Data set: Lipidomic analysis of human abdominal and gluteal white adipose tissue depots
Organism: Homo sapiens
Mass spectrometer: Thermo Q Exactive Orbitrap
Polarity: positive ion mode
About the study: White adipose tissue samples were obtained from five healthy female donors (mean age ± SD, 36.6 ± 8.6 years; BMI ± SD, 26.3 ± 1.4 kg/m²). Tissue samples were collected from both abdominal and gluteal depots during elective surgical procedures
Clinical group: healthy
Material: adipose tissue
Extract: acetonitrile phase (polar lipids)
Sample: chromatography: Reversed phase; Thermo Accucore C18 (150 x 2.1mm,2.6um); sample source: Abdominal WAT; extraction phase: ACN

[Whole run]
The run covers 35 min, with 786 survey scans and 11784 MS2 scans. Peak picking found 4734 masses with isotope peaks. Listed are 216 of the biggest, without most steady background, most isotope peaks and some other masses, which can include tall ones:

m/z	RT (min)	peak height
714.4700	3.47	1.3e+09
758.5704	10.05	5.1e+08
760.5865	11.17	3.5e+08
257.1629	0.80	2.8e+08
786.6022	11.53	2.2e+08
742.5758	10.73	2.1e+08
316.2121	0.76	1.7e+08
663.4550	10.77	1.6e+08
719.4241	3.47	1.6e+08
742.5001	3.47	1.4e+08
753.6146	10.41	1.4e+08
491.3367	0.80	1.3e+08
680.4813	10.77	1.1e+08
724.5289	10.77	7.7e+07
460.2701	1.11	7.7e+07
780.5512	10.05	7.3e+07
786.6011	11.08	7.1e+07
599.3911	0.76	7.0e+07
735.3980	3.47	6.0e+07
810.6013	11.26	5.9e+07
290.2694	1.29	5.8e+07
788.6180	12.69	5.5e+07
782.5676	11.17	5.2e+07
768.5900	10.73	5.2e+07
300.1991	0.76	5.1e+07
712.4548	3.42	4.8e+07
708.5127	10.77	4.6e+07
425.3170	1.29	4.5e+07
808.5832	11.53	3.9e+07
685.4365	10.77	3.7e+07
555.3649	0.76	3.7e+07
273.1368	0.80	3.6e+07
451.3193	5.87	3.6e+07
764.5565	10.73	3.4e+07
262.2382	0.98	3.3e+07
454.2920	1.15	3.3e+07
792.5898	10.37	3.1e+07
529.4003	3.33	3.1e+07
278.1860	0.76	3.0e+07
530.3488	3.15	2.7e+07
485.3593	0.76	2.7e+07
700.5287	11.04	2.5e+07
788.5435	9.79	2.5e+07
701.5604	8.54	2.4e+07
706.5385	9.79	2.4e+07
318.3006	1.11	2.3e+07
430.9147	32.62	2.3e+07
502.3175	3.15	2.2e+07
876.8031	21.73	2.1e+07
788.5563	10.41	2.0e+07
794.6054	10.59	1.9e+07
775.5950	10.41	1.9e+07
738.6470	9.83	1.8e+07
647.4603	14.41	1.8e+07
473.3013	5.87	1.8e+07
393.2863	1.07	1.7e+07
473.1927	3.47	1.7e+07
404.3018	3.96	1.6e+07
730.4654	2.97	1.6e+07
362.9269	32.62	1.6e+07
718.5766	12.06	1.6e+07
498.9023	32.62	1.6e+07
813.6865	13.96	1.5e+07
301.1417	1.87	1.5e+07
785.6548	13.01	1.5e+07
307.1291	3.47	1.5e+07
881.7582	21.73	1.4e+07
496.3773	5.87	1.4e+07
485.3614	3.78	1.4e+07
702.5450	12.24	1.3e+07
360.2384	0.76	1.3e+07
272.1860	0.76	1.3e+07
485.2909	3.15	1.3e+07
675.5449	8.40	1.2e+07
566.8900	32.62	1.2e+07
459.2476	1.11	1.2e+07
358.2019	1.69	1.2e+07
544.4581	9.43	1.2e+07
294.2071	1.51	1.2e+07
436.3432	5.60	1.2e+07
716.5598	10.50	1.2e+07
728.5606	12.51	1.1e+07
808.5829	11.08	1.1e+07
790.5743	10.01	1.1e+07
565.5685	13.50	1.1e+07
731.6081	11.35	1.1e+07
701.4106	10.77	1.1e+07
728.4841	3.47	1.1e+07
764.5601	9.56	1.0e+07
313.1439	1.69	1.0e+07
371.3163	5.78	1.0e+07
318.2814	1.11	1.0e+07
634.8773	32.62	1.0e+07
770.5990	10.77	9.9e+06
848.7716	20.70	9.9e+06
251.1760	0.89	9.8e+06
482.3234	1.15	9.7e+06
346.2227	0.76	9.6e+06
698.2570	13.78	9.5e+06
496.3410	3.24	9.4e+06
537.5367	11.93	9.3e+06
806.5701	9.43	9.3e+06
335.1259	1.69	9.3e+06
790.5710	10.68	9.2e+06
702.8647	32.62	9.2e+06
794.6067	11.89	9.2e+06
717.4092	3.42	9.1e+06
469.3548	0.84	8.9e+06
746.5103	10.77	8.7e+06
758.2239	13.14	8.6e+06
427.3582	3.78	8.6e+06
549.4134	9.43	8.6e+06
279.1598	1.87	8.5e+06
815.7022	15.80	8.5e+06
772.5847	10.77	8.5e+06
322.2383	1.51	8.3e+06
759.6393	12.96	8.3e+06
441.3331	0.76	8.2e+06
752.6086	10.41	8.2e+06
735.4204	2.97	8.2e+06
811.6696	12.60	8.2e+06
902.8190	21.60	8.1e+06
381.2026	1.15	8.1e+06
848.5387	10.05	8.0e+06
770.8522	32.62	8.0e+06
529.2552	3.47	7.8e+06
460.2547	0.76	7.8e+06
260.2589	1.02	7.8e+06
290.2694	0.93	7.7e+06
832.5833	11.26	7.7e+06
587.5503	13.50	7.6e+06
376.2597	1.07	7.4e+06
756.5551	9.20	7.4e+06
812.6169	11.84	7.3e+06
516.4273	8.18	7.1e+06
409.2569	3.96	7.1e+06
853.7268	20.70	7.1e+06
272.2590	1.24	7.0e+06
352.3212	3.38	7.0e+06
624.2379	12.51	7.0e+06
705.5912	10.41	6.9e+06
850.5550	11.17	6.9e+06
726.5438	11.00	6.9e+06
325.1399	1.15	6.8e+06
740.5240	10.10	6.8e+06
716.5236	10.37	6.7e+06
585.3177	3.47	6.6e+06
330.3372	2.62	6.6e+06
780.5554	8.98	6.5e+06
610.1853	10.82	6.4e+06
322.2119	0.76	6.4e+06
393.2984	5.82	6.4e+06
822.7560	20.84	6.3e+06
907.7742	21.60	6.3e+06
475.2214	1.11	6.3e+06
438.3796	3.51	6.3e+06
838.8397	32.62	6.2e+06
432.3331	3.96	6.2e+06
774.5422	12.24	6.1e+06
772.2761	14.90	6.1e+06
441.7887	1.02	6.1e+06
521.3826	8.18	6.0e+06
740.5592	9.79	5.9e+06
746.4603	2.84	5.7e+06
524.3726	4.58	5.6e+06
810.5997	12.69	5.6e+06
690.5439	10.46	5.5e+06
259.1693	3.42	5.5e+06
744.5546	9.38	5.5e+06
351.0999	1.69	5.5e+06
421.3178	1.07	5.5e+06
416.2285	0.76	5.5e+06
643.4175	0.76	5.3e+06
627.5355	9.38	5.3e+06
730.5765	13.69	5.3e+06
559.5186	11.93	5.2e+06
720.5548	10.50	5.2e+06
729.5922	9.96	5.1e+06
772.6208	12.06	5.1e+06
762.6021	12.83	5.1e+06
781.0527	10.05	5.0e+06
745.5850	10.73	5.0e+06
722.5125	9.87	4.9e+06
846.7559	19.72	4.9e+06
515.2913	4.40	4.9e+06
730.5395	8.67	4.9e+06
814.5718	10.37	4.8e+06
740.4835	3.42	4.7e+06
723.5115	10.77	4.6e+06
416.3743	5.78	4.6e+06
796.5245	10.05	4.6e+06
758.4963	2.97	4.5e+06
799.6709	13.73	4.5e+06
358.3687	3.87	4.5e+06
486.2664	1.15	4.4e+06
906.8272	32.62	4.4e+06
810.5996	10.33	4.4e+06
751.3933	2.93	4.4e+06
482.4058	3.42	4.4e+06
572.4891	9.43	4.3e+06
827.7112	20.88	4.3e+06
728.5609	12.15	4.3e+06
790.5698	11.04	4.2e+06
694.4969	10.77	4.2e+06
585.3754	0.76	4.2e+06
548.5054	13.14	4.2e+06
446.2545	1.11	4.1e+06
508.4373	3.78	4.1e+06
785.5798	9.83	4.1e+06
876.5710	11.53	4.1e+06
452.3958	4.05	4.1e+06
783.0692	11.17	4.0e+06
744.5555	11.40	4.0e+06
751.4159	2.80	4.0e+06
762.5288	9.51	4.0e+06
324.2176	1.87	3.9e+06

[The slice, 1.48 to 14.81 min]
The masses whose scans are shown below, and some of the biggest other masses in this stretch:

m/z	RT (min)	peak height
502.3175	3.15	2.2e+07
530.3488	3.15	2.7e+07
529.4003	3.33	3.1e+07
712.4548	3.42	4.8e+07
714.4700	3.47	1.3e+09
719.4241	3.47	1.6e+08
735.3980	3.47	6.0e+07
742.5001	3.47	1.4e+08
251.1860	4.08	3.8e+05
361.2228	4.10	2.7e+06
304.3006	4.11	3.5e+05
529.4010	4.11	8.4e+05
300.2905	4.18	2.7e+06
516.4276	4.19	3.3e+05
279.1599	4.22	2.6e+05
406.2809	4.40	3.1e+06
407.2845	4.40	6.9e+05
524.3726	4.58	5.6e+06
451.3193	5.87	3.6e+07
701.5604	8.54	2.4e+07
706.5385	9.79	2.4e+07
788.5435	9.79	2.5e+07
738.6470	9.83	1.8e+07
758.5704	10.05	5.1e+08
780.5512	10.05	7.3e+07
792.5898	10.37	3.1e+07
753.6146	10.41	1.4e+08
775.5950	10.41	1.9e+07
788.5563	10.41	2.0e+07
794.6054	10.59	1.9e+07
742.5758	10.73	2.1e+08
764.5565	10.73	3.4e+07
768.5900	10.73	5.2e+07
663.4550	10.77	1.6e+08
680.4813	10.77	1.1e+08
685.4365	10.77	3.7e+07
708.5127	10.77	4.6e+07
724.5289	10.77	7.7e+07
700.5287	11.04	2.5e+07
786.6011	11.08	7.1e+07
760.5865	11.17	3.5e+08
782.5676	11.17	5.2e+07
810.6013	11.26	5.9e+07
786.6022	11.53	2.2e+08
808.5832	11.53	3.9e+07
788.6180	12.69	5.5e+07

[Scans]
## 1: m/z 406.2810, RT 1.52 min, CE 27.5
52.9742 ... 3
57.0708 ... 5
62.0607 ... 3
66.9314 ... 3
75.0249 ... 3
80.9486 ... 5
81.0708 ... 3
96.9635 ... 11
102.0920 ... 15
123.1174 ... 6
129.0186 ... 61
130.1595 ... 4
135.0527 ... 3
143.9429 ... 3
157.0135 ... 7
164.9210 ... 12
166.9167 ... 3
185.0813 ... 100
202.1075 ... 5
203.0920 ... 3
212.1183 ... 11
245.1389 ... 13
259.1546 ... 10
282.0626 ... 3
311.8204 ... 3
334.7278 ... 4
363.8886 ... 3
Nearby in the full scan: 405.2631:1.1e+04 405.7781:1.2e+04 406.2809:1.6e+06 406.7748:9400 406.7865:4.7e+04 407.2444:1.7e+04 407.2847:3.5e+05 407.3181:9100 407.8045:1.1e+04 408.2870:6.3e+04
Tentatively CCCCCCOC(=O)C(O)(CC(=O)OCCCC)CC(=O)OCCCC or a related isomer (C20H36O7, [M+NH4]+). (p = 0.52). Likely class: Carboxylic acids and derivatives.
Fragment ions: 57.0708: C4H9+; 123.1174: C9H15+; 129.0186: C5H5O4+; 157.0135: C6H5O5+; 185.0813: C9H13O4+; 202.1075: C9H16NO4+; 245.1389: C12H21O5+ (C8H19NO2 lost); 259.1546: C13H23O5+ (C7H17NO2 lost)
Possible structures for C20H36O7 [M+NH4]+ (probability): CCCCCCOC(=O)C(O)(CC(=O)OCCCC)CC(=O)OCCCC 0.41; CCCCCCOC(=O)CC(O)(CC(=O)OCCCC)C(=O)OCCCC (in silico) 0.07; not listed 0.52

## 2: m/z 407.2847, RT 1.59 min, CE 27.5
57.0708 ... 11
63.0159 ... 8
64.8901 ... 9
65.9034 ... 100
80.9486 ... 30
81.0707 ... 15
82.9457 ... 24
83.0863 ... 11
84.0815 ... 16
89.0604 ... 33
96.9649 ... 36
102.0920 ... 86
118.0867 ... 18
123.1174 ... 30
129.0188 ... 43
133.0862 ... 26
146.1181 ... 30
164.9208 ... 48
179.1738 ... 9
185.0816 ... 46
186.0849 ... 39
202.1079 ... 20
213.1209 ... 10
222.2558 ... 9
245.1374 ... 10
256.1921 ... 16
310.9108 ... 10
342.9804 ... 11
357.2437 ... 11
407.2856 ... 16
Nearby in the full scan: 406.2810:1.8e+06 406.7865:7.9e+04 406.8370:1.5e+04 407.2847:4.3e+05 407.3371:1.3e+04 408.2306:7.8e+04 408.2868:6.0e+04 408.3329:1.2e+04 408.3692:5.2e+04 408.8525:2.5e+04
Composition C20H40NO7+; not identified further. The selected precursor is its M+1 isotope peak. (p = 0.97)

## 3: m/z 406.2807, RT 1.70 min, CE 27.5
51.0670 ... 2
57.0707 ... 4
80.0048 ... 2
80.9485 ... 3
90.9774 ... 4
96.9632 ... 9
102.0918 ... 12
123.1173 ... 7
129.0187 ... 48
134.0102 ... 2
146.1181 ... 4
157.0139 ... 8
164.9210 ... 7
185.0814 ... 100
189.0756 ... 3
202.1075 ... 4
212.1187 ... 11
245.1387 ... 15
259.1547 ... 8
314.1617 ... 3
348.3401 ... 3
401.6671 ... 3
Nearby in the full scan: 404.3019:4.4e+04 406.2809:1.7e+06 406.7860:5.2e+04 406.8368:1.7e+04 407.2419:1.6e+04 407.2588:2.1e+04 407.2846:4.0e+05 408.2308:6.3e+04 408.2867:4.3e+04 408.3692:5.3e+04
Tentatively CCCCCCOC(=O)C(O)(CC(=O)OCCCC)CC(=O)OCCCC or a related isomer (C20H36O7, [M+NH4]+). (p = 0.52).
Fragment ions: 123.1173: C9H15+; 129.0187: C5H5O4+; 157.0139: C6H5O5+; 185.0814: C9H13O4+; 245.1387: C12H21O5+ (C8H19NO2 lost); 259.1547: C13H23O5+ (C7H17NO2 lost)
Possible structures for C20H36O7 [M+NH4]+ (probability): CCCCCCOC(=O)C(O)(CC(=O)OCCCC)CC(=O)OCCCC 0.41; CCCCCCOC(=O)CC(O)(CC(=O)OCCCC)C(=O)OCCCC (in silico) 0.07; not listed 0.52

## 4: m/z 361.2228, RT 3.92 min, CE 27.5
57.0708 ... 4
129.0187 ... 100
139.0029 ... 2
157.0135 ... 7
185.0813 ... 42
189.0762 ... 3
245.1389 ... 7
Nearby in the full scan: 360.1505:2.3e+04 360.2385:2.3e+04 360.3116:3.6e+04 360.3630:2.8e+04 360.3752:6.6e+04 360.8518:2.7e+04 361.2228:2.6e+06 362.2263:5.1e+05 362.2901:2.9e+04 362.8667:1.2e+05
Putatively Tributyl citrate (C18H32O7, [M+H]+): C(O)(CC(=O)OCCCC)(CC(=O)OCCCC)C(=O)OCCCC.
Fragment ions: 57.0708: C4H9+ (piece *CCCC); 129.0187: C5H5O4+; 157.0135: C6H5O5+; 185.0813: C9H13O4+ (C9H20O3 lost)

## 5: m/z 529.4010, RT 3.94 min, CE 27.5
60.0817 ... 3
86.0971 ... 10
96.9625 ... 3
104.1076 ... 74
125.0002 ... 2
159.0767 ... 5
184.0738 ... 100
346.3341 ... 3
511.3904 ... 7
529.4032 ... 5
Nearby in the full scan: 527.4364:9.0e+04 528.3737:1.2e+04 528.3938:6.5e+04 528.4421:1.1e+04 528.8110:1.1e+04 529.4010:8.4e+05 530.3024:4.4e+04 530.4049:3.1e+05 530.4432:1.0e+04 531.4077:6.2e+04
Level 4: C32H53N2O4+.
Fragment ions: 86.0971: C5H12N+; 104.1076: C5H14NO+; 159.0767: C6H11N2O3+; 511.3904: C32H51N2O3+ (H2O lost); 529.4032: precursor

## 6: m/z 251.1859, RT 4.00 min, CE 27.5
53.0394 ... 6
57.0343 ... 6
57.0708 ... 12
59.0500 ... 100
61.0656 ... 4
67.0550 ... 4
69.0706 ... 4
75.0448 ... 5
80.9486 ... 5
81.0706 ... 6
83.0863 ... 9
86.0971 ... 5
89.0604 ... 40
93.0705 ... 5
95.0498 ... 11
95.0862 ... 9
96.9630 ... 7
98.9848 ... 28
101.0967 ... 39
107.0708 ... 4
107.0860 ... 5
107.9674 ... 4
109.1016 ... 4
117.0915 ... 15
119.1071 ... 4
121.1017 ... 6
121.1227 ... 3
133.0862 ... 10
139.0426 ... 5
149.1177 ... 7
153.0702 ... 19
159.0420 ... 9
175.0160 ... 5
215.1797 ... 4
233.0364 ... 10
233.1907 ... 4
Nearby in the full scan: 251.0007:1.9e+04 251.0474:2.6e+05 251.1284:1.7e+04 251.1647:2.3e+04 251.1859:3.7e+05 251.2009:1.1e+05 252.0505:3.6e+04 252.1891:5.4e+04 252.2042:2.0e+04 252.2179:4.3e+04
Ion C12H27O5+, likely [M+H]+ of C12H26O5; structure open. (p = 0.97).
Fragment ions: 53.0394: C4H5+; 57.0343: C3H5O+; 57.0708: C4H9+ (C8H18O5 lost); 59.0500: C3H7O+ (C9H20O4 lost); 67.0550: C5H7+; 69.0706: C5H9+; 75.0448: C3H7O2+ (C9H20O3 lost); 81.0706: C6H9+; 83.0863: C6H11+; 89.0604: C4H9O2+ (C8H18O3 lost); 93.0705: C7H9+; 95.0498: C6H7O+; 95.0862: C7H11+; 101.0967: C6H13O+ (C6H14O4 lost); 107.0708: C4H11O3+ (C8H16O2 lost); 107.0860: C8H11+; 109.1016: C8H13+; 117.0915: C6H13O2+ (C6H14O3 lost); 121.1017: C9H13+; 133.0862: C6H13O3+ (C6H14O2 lost); 149.1177: C7H17O3+ (C5H10O2 lost)

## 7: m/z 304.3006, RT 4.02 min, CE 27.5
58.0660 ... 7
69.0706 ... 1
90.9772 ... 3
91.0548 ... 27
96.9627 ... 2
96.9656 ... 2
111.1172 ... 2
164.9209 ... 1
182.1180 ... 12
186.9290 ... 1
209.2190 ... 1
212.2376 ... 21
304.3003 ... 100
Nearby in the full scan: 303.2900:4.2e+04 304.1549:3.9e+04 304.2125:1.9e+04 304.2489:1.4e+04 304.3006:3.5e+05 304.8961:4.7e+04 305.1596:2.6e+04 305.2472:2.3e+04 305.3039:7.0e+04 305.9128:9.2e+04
[M]+ of C21H38N: Benzododecinium, CCCCCCCCCCCC[N+](C)(C)Cc1ccccc1, or an isomer much like it. (p = 0.99). Likely class: Benzene and substituted derivatives.
Fragment ions: 58.0660: C3H8N+; 91.0548: C7H7+; 111.1172: C8H15+ (C13H23N lost); 212.2376: C14H30N+ (C7H8 lost); 304.3003: precursor

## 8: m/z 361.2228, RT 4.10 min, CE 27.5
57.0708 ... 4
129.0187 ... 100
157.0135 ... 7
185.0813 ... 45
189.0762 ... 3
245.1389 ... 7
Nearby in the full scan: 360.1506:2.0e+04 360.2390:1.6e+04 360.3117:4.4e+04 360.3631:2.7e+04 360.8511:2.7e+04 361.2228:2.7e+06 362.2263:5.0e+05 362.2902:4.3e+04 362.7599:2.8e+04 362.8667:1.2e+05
[M+H]+ of Tributyl citrate (C18H32O7); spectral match. CCCCOC(=O)CC(O)(CC(=O)OCCCC)C(=O)OCCCC Regioisomers cannot be ruled out by MS2.
Fragment ions: 57.0708: C4H9+ (piece *CCCC); 129.0187: C5H5O4+; 157.0135: C6H5O5+; 185.0813: C9H13O4+ (C9H20O3 lost)

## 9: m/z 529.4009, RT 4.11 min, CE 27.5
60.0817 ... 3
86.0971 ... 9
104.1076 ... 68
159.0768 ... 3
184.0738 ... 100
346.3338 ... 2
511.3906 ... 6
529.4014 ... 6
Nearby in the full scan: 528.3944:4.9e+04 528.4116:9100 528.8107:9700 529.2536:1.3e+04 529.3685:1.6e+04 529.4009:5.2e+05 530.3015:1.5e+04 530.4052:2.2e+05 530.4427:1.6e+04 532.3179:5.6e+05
The ion is best explained as C32H53N2O4+.
Fragment ions: 86.0971: C5H12N+; 104.1076: C5H14NO+; 511.3906: C32H51N2O3+ (H2O lost); 529.4014: precursor

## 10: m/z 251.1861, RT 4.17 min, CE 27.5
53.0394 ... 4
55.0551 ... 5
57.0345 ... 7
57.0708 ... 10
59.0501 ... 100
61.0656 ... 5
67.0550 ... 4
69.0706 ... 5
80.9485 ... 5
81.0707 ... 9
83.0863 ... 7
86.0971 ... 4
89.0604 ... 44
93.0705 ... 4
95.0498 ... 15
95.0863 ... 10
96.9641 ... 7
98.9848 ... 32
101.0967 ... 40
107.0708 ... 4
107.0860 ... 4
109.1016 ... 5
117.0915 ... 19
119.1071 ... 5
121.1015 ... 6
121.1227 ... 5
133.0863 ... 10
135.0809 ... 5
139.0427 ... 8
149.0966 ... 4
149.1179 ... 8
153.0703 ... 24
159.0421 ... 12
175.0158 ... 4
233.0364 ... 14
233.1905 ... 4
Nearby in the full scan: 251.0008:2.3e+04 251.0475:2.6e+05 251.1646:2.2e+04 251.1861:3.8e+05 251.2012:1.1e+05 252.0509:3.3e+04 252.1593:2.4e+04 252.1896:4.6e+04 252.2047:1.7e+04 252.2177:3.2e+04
Ion C12H27O5+, likely [M+H]+ of C12H26O5; structure open. (p = 0.97).
Fragment ions: 53.0394: C4H5+; 55.0551: C4H7+; 57.0345: C3H5O+; 57.0708: C4H9+ (C8H18O5 lost); 59.0501: C3H7O+ (C9H20O4 lost); 61.0656: C3H9O+ (C9H18O4 lost); 67.0550: C5H7+; 69.0706: C5H9+; 81.0707: C6H9+; 83.0863: C6H11+; 89.0604: C4H9O2+ (C8H18O3 lost); 93.0705: C7H9+; 95.0498: C6H7O+; 95.0863: C7H11+; 101.0967: C6H13O+ (C6H14O4 lost); 107.0708: C4H11O3+ (C8H16O2 lost); 107.0860: C8H11+; 109.1016: C8H13+; 117.0915: C6H13O2+ (C6H14O3 lost); 119.1071: C6H15O2+ (C6H12O3 lost); 121.1015: C9H13+; 133.0863: C6H13O3+ (C6H14O2 lost); 135.0809: C9H11O+; 149.0966: C10H13O+; 149.1179: C7H17O3+ (C5H10O2 lost)

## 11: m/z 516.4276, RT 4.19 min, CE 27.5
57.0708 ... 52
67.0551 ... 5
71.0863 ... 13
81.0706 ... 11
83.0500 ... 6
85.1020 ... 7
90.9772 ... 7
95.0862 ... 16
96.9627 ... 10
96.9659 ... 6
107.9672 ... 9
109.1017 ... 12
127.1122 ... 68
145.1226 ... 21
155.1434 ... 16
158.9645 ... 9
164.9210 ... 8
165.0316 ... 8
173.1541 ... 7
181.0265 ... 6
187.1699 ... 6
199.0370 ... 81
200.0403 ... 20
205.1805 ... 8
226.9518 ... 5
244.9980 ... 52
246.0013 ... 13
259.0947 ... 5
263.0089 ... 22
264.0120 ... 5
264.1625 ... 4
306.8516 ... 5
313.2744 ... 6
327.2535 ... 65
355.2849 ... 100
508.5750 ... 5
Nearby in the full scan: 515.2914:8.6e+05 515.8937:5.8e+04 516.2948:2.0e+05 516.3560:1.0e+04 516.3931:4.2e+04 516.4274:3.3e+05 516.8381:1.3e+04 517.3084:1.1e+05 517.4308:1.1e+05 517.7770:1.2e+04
Ion C29H58NO6+, likely [M+NH4]+ of C29H54O6; structure open. (p = 0.99).
Fragment ions: 57.0708: C4H9+; 67.0551: C5H7+; 71.0863: C5H11+; 81.0706: C6H9+; 83.0500: C5H7O+; 85.1020: C6H13+; 95.0862: C7H11+; 109.1017: C8H13+; 127.1122: C8H15O+; 145.1226: C8H17O2+; 155.1434: C10H19O+; 173.1541: C10H21O2+; 187.1699: C11H23O2+; 205.1805: C11H25O3+; 313.2744: C19H37O3+; 327.2535: C19H35O4+ (C10H23NO2 lost); 355.2849: C21H39O4+ (C8H19NO2 lost)

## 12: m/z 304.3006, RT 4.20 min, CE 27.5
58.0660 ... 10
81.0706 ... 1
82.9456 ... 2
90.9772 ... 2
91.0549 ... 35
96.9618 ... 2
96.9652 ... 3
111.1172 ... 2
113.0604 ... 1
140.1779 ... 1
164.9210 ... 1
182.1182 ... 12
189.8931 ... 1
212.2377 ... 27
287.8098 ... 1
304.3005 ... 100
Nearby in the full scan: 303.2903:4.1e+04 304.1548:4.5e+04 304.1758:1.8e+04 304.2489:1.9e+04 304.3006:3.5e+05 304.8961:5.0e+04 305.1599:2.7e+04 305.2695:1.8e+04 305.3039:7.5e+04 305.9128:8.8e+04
[M]+ of C21H38N: Benzododecinium, CCCCCCCCCCCC[N+](C)(C)Cc1ccccc1, or an isomer much like it. (p = 0.98).
Fragment ions: 58.0660: C3H8N+; 91.0549: C7H7+; 111.1172: C8H15+ (C13H23N lost); 212.2377: C14H30N+ (C7H8 lost); 304.3005: precursor

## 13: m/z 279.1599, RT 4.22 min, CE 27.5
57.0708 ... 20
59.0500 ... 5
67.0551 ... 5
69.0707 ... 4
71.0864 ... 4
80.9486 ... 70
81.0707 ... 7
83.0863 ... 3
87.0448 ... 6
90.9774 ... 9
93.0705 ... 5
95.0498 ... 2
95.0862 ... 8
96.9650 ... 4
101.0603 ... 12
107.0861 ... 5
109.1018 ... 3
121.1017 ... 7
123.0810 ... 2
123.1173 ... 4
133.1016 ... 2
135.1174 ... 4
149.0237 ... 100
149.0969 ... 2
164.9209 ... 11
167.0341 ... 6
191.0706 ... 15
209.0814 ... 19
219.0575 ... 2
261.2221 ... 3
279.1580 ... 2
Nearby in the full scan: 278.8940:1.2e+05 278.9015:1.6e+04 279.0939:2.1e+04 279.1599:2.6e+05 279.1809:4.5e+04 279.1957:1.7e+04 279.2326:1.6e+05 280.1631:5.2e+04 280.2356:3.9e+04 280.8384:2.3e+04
Ion C16H23O4+, likely [M+H]+ of C16H22O4; structure open. (p = 0.94).
Fragment ions: 57.0708: C4H9+; 59.0500: C3H7O+; 67.0551: C5H7+; 69.0707: C5H9+; 71.0864: C5H11+; 81.0707: C6H9+ (C10H14O4 lost); 87.0448: C4H7O2+ (C12H16O2 lost); 93.0705: C7H9+ (C9H14O4 lost); 95.0862: C7H11+ (C9H12O4 lost); 101.0603: C5H9O2+ (C11H14O2 lost); 107.0861: C8H11+ (C8H12O4 lost); 121.1017: C9H13+ (C7H10O4 lost); 123.1173: C9H15+ (C7H8O4 lost); 149.0237: C8H5O3+ (C8H18O lost); 167.0341: C8H7O4+ (C8H16 lost); 191.0706: C11H11O3+ (C5H12O lost); 209.0814: C11H13O4+ (C5H10 lost); 279.1580: precursor
Possible structures for C16H22O4 [M+H]+ (probability): 2-O-pentan-2-yl 1-O-propyl benzene-1,2-dicarboxylate, CCCOC(=O)c1ccccc1C(=O)OC(C)CCC 0.05; Dibutyl phthalate, CCCCOC(=O)c1ccccc1C(=O)OCCCC 0.04; Diisobutyl phthalate, CC(C)COC(=O)c1ccccc1C(=O)OCC(C)C 0.03; not listed 0.88

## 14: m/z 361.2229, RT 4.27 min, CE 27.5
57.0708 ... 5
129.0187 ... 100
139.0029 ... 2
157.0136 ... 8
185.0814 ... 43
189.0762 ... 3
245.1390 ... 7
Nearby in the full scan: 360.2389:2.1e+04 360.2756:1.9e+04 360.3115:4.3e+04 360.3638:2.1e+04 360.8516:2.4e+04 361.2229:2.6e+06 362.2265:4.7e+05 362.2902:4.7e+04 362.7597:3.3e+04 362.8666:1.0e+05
Putatively Tributyl citrate (C18H32O7, [M+H]+): CCCCOC(=O)CC(O)(CC(=O)OCCCC)C(=O)OCCCC.
Fragment ions: 57.0708: C4H9+ (piece *CCCC); 129.0187: C5H5O4+; 157.0136: C6H5O5+; 185.0814: C9H13O4+ (C9H20O3 lost)

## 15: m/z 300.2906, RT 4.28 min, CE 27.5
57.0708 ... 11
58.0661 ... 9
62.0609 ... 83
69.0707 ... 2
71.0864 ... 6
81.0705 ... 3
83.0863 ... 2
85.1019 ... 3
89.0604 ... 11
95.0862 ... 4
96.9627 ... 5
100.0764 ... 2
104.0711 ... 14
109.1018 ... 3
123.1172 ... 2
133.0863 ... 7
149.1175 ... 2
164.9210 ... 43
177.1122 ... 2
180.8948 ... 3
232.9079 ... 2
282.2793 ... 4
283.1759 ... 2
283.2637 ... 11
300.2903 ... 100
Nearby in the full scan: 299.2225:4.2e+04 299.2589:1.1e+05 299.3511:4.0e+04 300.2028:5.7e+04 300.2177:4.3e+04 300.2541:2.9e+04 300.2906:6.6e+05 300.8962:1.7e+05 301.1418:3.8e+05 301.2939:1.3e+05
[M+H]+ of NAE 16:0, C18H37NO2 (rule-based lipid annotation).
Fragment ions: 57.0708: C4H9+; 58.0661: C3H8N+; 62.0609: C2H8NO+; 71.0864: C5H11+; 95.0862: C7H11+; 104.0711: C4H10NO2+ (C14H28 lost); 282.2793: C18H36NO+ (H2O lost); 283.2637: C18H35O2+ (NH3 lost); 300.2903: precursor

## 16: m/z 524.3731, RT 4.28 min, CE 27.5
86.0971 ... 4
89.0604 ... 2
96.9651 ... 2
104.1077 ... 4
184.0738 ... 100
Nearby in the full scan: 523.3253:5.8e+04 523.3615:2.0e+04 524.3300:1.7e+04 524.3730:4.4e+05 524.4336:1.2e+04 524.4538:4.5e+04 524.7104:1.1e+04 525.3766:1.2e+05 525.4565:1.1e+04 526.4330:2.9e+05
Lipid: LPC 18:0 (C26H54NO7P, [M+H]+).
Fragment ions: 86.0971: C5H12N+; 184.0738: C5H15NO4P+

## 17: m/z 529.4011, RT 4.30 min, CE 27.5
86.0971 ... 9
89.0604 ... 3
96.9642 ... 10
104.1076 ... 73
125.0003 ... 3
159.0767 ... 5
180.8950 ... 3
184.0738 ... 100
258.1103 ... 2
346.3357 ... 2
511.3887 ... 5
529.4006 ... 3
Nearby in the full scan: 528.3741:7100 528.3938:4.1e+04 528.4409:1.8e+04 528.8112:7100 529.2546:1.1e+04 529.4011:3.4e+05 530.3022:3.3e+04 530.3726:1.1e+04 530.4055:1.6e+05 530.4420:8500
Precursor ion composition C32H53N2O4+; no structure assigned.
Fragment ions: 86.0971: C5H12N+; 104.1076: C5H14NO+; 159.0767: C6H11N2O3+; 529.4006: precursor

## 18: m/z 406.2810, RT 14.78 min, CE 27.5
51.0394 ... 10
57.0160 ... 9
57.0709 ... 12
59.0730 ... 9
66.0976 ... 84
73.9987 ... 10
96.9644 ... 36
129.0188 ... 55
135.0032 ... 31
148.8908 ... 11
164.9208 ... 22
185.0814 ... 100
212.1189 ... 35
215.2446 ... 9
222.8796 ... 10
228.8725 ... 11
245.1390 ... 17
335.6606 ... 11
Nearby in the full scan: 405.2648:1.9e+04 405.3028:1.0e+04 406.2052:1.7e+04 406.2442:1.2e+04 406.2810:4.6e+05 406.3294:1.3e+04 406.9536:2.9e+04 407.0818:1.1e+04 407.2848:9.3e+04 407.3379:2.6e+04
Ion C20H40NO7+, likely [M+NH4]+ of C20H36O7; structure open.

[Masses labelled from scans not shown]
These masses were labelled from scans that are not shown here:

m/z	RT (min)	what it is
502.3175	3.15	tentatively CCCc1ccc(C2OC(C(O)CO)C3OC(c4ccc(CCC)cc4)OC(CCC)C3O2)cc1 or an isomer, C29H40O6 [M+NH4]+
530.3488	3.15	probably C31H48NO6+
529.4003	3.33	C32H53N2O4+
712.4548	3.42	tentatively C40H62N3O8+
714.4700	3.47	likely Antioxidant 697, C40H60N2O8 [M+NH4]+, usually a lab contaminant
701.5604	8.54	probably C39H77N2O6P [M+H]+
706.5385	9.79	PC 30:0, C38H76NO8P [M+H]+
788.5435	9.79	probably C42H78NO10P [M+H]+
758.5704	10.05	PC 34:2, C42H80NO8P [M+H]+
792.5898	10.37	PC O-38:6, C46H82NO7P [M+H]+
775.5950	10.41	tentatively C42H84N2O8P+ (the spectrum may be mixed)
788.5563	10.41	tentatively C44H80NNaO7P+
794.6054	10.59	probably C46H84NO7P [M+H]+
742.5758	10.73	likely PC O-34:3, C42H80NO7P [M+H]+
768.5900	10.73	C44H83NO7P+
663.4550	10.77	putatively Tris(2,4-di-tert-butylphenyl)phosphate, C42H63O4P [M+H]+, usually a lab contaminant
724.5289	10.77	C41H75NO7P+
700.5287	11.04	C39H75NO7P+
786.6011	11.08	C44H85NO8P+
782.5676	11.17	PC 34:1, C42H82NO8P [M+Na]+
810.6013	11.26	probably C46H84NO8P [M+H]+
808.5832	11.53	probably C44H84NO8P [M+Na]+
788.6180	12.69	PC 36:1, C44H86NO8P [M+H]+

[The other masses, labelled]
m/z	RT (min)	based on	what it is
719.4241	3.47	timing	probably [M+Na]+ of the molecule that gives 714.4700 (likely Antioxidant 697), usually a lab contaminant
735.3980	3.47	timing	probably [M+K]+ of the molecule that gives 714.4700 (likely Antioxidant 697), usually a lab contaminant
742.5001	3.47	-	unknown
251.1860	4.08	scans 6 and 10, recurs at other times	probably C12H26O5 [M+H]+ (perhaps background, or a peak's tail)
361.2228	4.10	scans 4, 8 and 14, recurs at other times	putatively Tributyl citrate, C18H32O7 [M+H]+, usually a lab contaminant (perhaps background, or a peak's tail)
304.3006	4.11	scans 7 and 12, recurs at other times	Benzododecinium or an isomer, C21H38N [M]+, usually a lab contaminant (perhaps background, or a peak's tail)
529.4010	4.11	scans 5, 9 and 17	C32H53N2O4+
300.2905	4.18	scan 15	NAE 16:0, C18H37NO2 [M+H]+
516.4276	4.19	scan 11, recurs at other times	probably C29H54O6 [M+NH4]+ (perhaps background, or a peak's tail)
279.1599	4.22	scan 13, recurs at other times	probably C16H22O4 [M+H]+ (perhaps background, or a peak's tail)
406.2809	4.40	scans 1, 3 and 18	tentatively CCCCCCOC(=O)C(O)(CC(=O)OCCCC)CC(=O)OCCCC or an isomer, C20H36O7 [M+NH4]+, usually a lab contaminant
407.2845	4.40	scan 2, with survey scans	probably an isotope peak of 406.2809
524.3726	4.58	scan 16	LPC 18:0, C26H54NO7P [M+H]+
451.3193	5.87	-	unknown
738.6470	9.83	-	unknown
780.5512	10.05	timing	probably [M+Na]+ of the molecule that gives 758.5704 (PC 34:2)
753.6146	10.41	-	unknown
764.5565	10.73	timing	probably [M+Na]+ of the molecule that gives 742.5758 (likely PC O-34:3)
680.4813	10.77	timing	probably [M+NH4]+ of the molecule that gives 663.4550 (putatively Tris(2,4-di-tert-butylphenyl)phosphate), usually a lab contaminant
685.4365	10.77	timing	probably [M+Na]+ of the molecule that gives 663.4550 (putatively Tris(2,4-di-tert-butylphenyl)phosphate), usually a lab contaminant
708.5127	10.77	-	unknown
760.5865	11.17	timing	probably [M+H]+ of the molecule that gives 782.5676 (PC 34:1)
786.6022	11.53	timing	probably [M+H]+ of the molecule that gives 808.5832 (C44H84NO8P)

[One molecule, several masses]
- At 3.47 min, 3 masses probably come from one molecule, likely Antioxidant 697 (C40H60N2O8), usually a lab contaminant: 714.4700 [M+NH4]+, 719.4241 [M+Na]+ and 735.3980 [M+K]+.
- At 10.05 min, 2 masses probably come from one molecule, PC 34:2 (C42H80NO8P): 758.5704 [M+H]+ and 780.5512 [M+Na]+.
- At 10.73 min, 2 masses probably come from one molecule, likely PC O-34:3 (C42H80NO7P): 742.5758 [M+H]+ and 764.5565 [M+Na]+.
- At 10.77 min, 3 masses probably come from one molecule, putatively Tris(2,4-di-tert-butylphenyl)phosphate (C42H63O4P), usually a lab contaminant: 663.4550 [M+H]+, 685.4365 [M+Na]+ and 680.4813 [M+NH4]+.
- At 11.17 min, 2 masses probably come from one molecule, PC 34:1 (C42H82NO8P): 782.5676 [M+Na]+ and 760.5865 [M+H]+.
- At 11.53 min, 2 masses probably come from one molecule, C44H84NO8P: 808.5832 [M+Na]+ and 786.6022 [M+H]+.